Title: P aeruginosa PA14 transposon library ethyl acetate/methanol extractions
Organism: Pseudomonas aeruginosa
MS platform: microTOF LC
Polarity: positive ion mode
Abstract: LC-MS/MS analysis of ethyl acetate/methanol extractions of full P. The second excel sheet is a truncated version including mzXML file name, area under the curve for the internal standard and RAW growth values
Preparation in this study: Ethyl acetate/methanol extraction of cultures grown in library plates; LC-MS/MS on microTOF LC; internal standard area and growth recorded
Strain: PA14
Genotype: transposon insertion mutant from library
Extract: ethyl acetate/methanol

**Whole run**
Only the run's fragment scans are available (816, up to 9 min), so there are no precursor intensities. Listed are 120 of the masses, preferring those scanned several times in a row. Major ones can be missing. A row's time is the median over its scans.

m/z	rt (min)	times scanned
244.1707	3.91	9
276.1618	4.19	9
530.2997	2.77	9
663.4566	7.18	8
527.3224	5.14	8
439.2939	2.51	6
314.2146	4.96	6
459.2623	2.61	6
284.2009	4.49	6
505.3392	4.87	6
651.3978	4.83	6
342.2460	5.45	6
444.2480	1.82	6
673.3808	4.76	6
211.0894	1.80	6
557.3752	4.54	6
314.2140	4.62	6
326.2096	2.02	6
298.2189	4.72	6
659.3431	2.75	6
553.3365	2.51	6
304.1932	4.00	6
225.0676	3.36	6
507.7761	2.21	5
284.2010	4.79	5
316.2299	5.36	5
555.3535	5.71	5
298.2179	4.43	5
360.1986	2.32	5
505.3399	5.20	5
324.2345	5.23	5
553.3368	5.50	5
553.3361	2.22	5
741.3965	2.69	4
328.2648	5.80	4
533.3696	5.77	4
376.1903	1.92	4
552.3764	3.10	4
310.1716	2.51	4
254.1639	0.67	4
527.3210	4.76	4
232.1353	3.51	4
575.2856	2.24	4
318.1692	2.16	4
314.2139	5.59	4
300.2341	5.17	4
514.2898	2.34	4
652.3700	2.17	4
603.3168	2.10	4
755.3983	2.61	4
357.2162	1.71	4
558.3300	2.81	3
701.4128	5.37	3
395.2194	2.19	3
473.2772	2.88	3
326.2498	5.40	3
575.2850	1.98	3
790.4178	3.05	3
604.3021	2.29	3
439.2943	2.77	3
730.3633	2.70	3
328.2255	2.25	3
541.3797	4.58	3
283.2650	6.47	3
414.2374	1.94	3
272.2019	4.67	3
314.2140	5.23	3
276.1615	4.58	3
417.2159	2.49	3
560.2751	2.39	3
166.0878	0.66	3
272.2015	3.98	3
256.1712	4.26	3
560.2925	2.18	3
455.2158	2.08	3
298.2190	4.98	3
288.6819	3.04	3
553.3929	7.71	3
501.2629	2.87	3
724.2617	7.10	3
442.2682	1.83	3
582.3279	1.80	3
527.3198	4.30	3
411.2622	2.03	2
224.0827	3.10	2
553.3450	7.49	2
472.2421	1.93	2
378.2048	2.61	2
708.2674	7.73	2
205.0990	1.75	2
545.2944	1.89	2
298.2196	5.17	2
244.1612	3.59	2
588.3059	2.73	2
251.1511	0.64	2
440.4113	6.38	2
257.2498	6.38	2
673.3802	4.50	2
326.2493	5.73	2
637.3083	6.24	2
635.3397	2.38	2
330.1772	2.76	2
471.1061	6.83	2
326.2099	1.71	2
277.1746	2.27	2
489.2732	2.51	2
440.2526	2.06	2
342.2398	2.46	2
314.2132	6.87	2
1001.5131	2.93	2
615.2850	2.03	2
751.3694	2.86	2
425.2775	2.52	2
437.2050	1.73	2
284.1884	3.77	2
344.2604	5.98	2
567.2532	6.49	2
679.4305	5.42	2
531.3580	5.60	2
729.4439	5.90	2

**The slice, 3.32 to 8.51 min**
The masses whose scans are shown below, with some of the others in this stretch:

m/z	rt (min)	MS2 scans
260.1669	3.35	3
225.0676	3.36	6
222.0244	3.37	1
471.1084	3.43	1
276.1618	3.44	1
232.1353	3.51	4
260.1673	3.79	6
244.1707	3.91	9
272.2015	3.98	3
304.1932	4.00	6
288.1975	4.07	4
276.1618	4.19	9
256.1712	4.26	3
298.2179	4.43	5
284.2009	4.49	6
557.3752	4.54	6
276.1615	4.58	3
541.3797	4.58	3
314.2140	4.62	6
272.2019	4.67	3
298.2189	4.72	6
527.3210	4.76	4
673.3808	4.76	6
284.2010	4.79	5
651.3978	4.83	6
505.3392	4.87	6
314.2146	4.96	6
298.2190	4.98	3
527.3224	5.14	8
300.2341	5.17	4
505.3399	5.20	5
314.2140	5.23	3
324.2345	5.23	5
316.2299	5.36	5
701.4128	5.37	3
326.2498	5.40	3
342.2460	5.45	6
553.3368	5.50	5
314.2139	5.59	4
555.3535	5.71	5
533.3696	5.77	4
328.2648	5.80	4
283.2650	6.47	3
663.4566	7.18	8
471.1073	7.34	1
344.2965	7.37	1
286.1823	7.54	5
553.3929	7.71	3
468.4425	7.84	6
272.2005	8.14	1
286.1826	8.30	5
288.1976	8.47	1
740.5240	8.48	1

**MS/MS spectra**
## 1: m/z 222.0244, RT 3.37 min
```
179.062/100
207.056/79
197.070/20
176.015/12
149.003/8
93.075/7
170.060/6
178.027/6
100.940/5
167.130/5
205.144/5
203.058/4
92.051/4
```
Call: Ion formula probably C10H8NO3S+. This scan alone may not settle the call. Much of the strong signal is not assigned to this ion.

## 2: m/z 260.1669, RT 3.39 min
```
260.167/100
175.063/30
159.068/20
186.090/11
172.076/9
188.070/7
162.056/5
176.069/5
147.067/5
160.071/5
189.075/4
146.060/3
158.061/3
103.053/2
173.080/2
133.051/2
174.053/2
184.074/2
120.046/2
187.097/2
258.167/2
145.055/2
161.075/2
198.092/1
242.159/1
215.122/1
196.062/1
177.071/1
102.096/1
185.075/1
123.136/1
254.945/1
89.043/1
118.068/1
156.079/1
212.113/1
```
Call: Probably not a sample metabolite as such: calcium adduct ion, CaC15H26N+.

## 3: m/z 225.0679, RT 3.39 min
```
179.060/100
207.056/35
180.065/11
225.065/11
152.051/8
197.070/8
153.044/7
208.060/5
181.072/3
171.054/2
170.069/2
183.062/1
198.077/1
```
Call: Best structure, with high confidence: phenazine-1-carboxylic acid, O=C(O)c1cccc2nc3ccccc3nc12 (C13H8N2O2, [M+H]+). Likely class: Diazanaphthalenes.
Annotated peaks:
- 152.051 = C11H6N+ (loss of C2H3NO2)
- 179.060 = C12H7N2+ (loss of CH2O2)
- 197.070 = C12H9N2O+ (loss of CO)
- 207.056 = C13H7N2O+ (loss of H2O)
- 225.065 = C13H9N2O2+ (precursor)
Structure candidates for C13H8N2O2 [M+H]+, most likely first:
- 1.00 phenazine-1-carboxylic acid, O=C(O)c1cccc2nc3ccccc3nc12
- 0.00 other

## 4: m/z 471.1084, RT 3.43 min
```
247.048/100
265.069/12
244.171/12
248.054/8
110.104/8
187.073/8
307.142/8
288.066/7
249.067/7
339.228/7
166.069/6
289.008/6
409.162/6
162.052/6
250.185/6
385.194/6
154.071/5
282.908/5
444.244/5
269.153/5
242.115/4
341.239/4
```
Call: Comes out with scan 3, and the two masses fit one molecule, C13H8N2O2, as [M+H]+ there and [2M+Na]+ here. So this ion is probably C26H16N4NaO4+.
Annotated peaks:
- 288.066 = C18H10NO3+

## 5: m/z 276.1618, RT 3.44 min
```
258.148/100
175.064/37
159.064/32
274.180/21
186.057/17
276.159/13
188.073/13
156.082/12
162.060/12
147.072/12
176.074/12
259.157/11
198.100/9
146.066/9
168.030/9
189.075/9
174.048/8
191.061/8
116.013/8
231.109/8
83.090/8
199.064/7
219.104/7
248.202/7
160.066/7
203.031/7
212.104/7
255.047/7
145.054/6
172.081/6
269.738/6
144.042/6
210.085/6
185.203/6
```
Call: Ion formula probably C16H22NO3+.
Annotated peaks:
- 156.082 = C11H10N+
- 188.073 = C11H10NO2+ (loss of C5H12O)
- 258.148 = C16H20NO2+ (loss of H2O)
- 276.159 = C16H22NO3+ (precursor)

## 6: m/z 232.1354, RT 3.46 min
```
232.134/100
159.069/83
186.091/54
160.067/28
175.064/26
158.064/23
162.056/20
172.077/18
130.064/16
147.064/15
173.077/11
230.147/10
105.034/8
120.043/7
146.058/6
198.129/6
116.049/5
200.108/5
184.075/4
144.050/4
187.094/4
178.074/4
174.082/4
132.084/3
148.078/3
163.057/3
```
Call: Ion formula probably C14H18NO2+.
Annotated peaks:
- 105.034 = C7H5O+
- 116.049 = C8H6N+
- 120.043 = C7H6NO+
- 130.064 = C9H8N+
- 162.056 = C9H8NO2+ (loss of C5H10)
- 172.077 = C11H10NO+ (loss of C3H8O)
- 184.075 = C12H10NO+
- 186.091 = C12H12NO+ (loss of C2H6O)
- 200.108 = C13H14NO+ (loss of CH4O)
- 232.134 = C14H18NO2+ (precursor)
Structure candidates for C14H17NO2 [M+H]+, most likely first:
- 0.32 1-hydroxy-2-pentylquinolin-4-one, CCCCCc1cc(=O)c2ccccc2n1O
- 0.04 4-butyl-2-methyl-1-oxidoquinolin-1-ium-3-ol, CCCCc1c(O)c(C)[n+]([O-])c2ccccc12
- 0.03 2-butyl-4-methoxy-1-oxidoquinolin-1-ium, CCCCc1cc(OC)c2ccccc2[n+]1[O-]
- 0.61 other

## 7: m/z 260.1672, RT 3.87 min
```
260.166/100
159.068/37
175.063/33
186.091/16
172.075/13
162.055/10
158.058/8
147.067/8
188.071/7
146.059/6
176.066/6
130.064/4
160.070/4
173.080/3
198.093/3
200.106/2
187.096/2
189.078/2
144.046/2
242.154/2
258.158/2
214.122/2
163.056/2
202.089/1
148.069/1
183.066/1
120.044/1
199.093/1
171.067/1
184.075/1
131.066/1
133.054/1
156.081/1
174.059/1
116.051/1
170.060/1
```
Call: Probably not a sample metabolite as such: calcium adduct ion, CaC15H26N+.

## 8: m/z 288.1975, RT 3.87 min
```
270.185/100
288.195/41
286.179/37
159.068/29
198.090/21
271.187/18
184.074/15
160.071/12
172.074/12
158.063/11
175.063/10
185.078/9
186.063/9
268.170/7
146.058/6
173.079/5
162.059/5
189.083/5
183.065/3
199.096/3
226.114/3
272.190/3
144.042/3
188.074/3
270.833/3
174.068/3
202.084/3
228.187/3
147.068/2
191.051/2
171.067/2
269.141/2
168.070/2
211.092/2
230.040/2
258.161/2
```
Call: Ion formula probably C18H26NO2+. This scan alone may not settle the call.
Annotated peaks:
- 270.185 = C18H24NO+ (loss of H2O)
- 288.195 = C18H26NO2+ (precursor)

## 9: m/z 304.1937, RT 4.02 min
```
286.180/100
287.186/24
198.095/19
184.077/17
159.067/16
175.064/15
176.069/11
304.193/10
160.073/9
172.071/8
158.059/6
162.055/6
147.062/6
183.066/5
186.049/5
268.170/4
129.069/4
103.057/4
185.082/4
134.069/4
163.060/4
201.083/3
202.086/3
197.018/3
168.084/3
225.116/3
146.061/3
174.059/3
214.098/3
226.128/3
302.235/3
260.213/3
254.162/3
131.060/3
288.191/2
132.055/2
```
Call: Ion formula probably C18H26NO3+.
Annotated peaks:
- 129.069 = C10H9+
- 158.059 = C10H8NO+
- 162.055 = C9H8NO2+
- 176.069 = C10H10NO2+
- 268.170 = C18H22NO+ (loss of 2 H2O)
- 286.180 = C18H24NO2+ (loss of H2O)
- 304.193 = C18H26NO3+ (precursor)

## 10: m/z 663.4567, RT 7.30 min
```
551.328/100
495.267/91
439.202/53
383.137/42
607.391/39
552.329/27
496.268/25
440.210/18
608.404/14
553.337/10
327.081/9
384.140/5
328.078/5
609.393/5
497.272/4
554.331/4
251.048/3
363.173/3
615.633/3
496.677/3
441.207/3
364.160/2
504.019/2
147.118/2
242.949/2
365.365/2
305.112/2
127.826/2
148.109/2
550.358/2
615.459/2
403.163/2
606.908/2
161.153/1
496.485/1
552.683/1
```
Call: [M+H]+ of C42H63O4P, probably Tris(2,4-di-tert-butylphenyl)phosphate, CC(C)(C)c1ccc(OP(=O)(Oc2ccc(C(C)(C)C)cc2C(C)(C)C)Oc2ccc(C(C)(C)C)cc2C(C)(C)C)c(C(C)(C)C)c1. Likely class: Organic phosphoric acids and derivatives.
Annotated peaks:
- 383.137 = C22H24O4P+
- 439.202 = C26H32O4P+
- 495.267 = C30H40O4P+
- 551.328 = C34H48O4P+
- 607.391 = C38H56O4P+ (loss of C4H8)
Structure candidates for C42H63O4P [M+H]+, most likely first:
- 0.76 Tris(2,4-di-tert-butylphenyl)phosphate, CC(C)(C)c1ccc(OP(=O)(Oc2ccc(C(C)(C)C)cc2C(C)(C)C)Oc2ccc(C(C)(C)C)cc2C(C)(C)C)c(C(C)(C)C)c1
- 0.24 other

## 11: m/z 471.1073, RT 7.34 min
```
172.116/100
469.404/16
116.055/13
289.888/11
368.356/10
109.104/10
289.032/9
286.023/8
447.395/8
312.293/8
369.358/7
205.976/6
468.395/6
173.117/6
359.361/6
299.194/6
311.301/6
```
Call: Ion formula probably C26H16N4NaO4+. Another ion of the same compound would help confirm this.

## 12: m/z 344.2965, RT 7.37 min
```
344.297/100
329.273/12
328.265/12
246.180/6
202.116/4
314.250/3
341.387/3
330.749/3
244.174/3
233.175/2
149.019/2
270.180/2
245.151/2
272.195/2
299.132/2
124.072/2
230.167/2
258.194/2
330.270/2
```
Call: Ion formula probably C23H38NO+. This scan alone may not settle the call.

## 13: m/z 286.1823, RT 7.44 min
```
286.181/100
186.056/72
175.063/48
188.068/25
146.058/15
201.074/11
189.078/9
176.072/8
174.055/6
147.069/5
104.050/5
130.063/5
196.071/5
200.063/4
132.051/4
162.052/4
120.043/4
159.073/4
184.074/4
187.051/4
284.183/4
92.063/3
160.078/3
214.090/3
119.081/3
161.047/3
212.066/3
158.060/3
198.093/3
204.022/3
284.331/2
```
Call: Probably not a sample metabolite as such: calcium adduct ion, CaC15H29NNa+.

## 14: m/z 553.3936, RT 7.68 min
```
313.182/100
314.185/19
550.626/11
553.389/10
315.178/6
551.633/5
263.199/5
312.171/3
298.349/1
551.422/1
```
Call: [M+Na]+ of C30H58O5S; probably CCCCCCCCCCCCOC(=O)CCSCCC(=O)OCCCCCCC(O)CCCCC or a near isomer. Likely class: Carboxylic acids and derivatives. Another ion of the same compound would help confirm this.

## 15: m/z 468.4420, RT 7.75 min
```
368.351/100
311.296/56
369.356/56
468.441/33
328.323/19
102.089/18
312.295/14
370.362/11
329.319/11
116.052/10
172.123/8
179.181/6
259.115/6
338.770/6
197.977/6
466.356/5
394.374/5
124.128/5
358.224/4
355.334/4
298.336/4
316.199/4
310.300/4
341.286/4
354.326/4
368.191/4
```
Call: [M+H]+ of C29H57NO3; a weak lead is CCCCCCCCCCCCCCCCCC(=O)OCCN1C(C)(C)CC(O)CC1(C)C or something close to it. Likely class: Fatty Acyls.
Annotated peaks:
- 179.181 = C13H23+
- 311.296 = C20H39O2+
- 328.323 = C20H42NO2+
- 355.334 = C26H43+
- 368.351 = C23H46NO2+
- 468.441 = C29H58NO3+ (precursor)

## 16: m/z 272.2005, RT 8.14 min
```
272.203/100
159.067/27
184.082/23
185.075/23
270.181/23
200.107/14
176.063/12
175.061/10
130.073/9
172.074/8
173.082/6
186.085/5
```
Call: C18H26NO+; most likely C18H25NO as [M+H]+. No structure assigned.

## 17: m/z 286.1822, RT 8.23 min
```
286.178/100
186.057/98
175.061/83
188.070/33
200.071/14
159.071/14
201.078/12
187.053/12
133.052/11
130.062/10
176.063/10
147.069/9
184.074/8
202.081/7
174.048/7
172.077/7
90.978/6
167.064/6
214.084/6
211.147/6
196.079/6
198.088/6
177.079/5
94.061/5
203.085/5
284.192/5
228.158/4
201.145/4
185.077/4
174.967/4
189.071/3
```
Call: Probably not a sample metabolite as such: calcium adduct ion, CaC15H29NNa+.

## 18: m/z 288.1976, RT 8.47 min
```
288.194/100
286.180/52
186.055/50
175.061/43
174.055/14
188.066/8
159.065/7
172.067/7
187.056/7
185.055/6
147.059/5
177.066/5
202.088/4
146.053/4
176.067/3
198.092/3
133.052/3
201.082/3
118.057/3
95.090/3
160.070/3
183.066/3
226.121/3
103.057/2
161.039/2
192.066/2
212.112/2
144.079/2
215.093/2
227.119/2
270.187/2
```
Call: Probably not a sample metabolite as such: calcium adduct ion, CaC17H30N+.

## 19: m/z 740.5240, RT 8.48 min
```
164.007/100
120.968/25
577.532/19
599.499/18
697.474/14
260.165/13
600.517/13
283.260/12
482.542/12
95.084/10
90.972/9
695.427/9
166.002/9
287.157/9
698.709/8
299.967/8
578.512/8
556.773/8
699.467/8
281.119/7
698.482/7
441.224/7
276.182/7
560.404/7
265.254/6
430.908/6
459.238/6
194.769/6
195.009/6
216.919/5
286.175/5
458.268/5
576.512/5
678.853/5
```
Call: Ion formula probably C39H76NNaO8P+.
Annotated peaks:
- 120.968 = C2H2O4P+
- 164.007 = C2H8NNaO4P+
- 265.254 = C18H33O+
- 276.182 = C13H26NO5+
- 281.119 = C18H17O3+
- 283.260 = C18H35O2+
- 577.532 = C34H74O4P+
- 599.499 = C37H68NaO4+
- 697.474 = C37H71NaO8P+ (loss of C2H5N)

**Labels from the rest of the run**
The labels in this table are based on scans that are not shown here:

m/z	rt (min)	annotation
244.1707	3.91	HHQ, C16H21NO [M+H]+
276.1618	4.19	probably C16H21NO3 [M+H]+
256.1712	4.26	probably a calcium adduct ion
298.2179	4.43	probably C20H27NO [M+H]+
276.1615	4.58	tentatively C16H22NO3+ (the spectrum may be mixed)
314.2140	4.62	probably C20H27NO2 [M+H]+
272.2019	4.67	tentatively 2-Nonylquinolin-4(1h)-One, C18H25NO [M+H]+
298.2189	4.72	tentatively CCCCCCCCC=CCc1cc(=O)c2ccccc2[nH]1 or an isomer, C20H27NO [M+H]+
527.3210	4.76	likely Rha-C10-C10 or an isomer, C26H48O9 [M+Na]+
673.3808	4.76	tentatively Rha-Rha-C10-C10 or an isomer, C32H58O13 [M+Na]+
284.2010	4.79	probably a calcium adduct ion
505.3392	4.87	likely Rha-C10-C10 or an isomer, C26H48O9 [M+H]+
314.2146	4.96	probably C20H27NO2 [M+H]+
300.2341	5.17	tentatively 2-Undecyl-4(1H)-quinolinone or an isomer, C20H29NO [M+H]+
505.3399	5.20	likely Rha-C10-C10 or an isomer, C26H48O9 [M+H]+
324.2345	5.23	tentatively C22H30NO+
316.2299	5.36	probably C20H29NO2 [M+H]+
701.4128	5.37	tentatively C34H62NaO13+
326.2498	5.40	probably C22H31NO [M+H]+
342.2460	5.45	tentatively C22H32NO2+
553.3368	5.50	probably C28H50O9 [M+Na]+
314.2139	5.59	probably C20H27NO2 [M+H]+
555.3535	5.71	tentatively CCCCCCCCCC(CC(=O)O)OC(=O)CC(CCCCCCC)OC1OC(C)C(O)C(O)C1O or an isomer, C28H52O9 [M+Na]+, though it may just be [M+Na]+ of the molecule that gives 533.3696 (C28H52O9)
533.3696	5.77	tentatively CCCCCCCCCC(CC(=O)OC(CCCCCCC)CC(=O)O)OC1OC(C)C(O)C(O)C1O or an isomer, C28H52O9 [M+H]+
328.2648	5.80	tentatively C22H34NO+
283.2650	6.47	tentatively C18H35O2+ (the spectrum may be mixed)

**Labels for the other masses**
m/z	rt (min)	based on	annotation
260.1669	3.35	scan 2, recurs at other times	probably a calcium adduct ion (perhaps background, or a peak's tail)
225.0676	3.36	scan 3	phenazine-1-carboxylic acid, C13H8N2O2 [M+H]+
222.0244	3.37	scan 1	tentatively C10H8NO3S+ (the spectrum may be mixed)
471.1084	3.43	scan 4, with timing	probably [2M+Na]+ of the molecule that gives 225.0676 (phenazine-1-carboxylic acid)
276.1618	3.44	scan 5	tentatively C16H22NO3+
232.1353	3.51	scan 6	tentatively C14H18NO2+
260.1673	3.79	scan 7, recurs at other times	probably a calcium adduct ion (perhaps background, or a peak's tail)
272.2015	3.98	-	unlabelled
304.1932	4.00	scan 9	tentatively C18H26NO3+
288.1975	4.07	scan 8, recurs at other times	tentatively C18H26NO2+ (perhaps background, or a peak's tail)
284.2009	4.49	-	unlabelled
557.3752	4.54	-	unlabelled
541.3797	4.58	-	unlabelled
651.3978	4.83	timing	probably [M+H]+ of the molecule that gives 673.3808 (tentatively Rha-Rha-C10-C10 or an isomer)
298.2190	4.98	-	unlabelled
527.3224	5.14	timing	probably [M+Na]+ of the molecule that gives 505.3399 (likely Rha-C10-C10 or an isomer)
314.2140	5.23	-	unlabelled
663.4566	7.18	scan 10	likely Tris(2,4-di-tert-butylphenyl)phosphate, C42H63O4P [M+H]+, usually a lab contaminant
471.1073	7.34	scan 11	tentatively C26H16N4NaO4+
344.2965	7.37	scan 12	tentatively C23H38NO+
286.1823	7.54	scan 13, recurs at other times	probably a calcium adduct ion (perhaps background, or a peak's tail)
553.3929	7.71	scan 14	likely CCCCCCCCCCCCOC(=O)CCSCCC(=O)OCCCCCCC(O)CCCCC or an isomer, C30H58O5S [M+Na]+, usually a lab contaminant
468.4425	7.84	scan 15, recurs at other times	tentatively CCCCCCCCCCCCCCCCCC(=O)OCCN1C(C)(C)CC(O)CC1(C)C or an isomer, C29H57NO3 [M+H]+, usually a lab contaminant (perhaps background, or a peak's tail)
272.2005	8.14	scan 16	probably C18H25NO [M+H]+
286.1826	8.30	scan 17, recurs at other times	probably a calcium adduct ion (perhaps background, or a peak's tail)
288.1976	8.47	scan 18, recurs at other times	probably a calcium adduct ion (perhaps background, or a peak's tail)
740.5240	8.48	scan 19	tentatively C39H76NNaO8P+

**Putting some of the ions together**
- At 3.36 min, 2 masses probably come from one molecule, phenazine-1-carboxylic acid (C13H8N2O2): 225.0676 [M+H]+ and 471.1084 [2M+Na]+.
- At 4.76 min, 2 masses probably come from one molecule, tentatively Rha-Rha-C10-C10 or an isomer (C32H58O13): 673.3808 [M+Na]+ and 651.3978 [M+H]+.
- At 5.20 min, 2 masses probably come from one molecule, likely Rha-C10-C10 or an isomer (C26H48O9): 505.3399 [M+H]+ and 527.3224 [M+Na]+.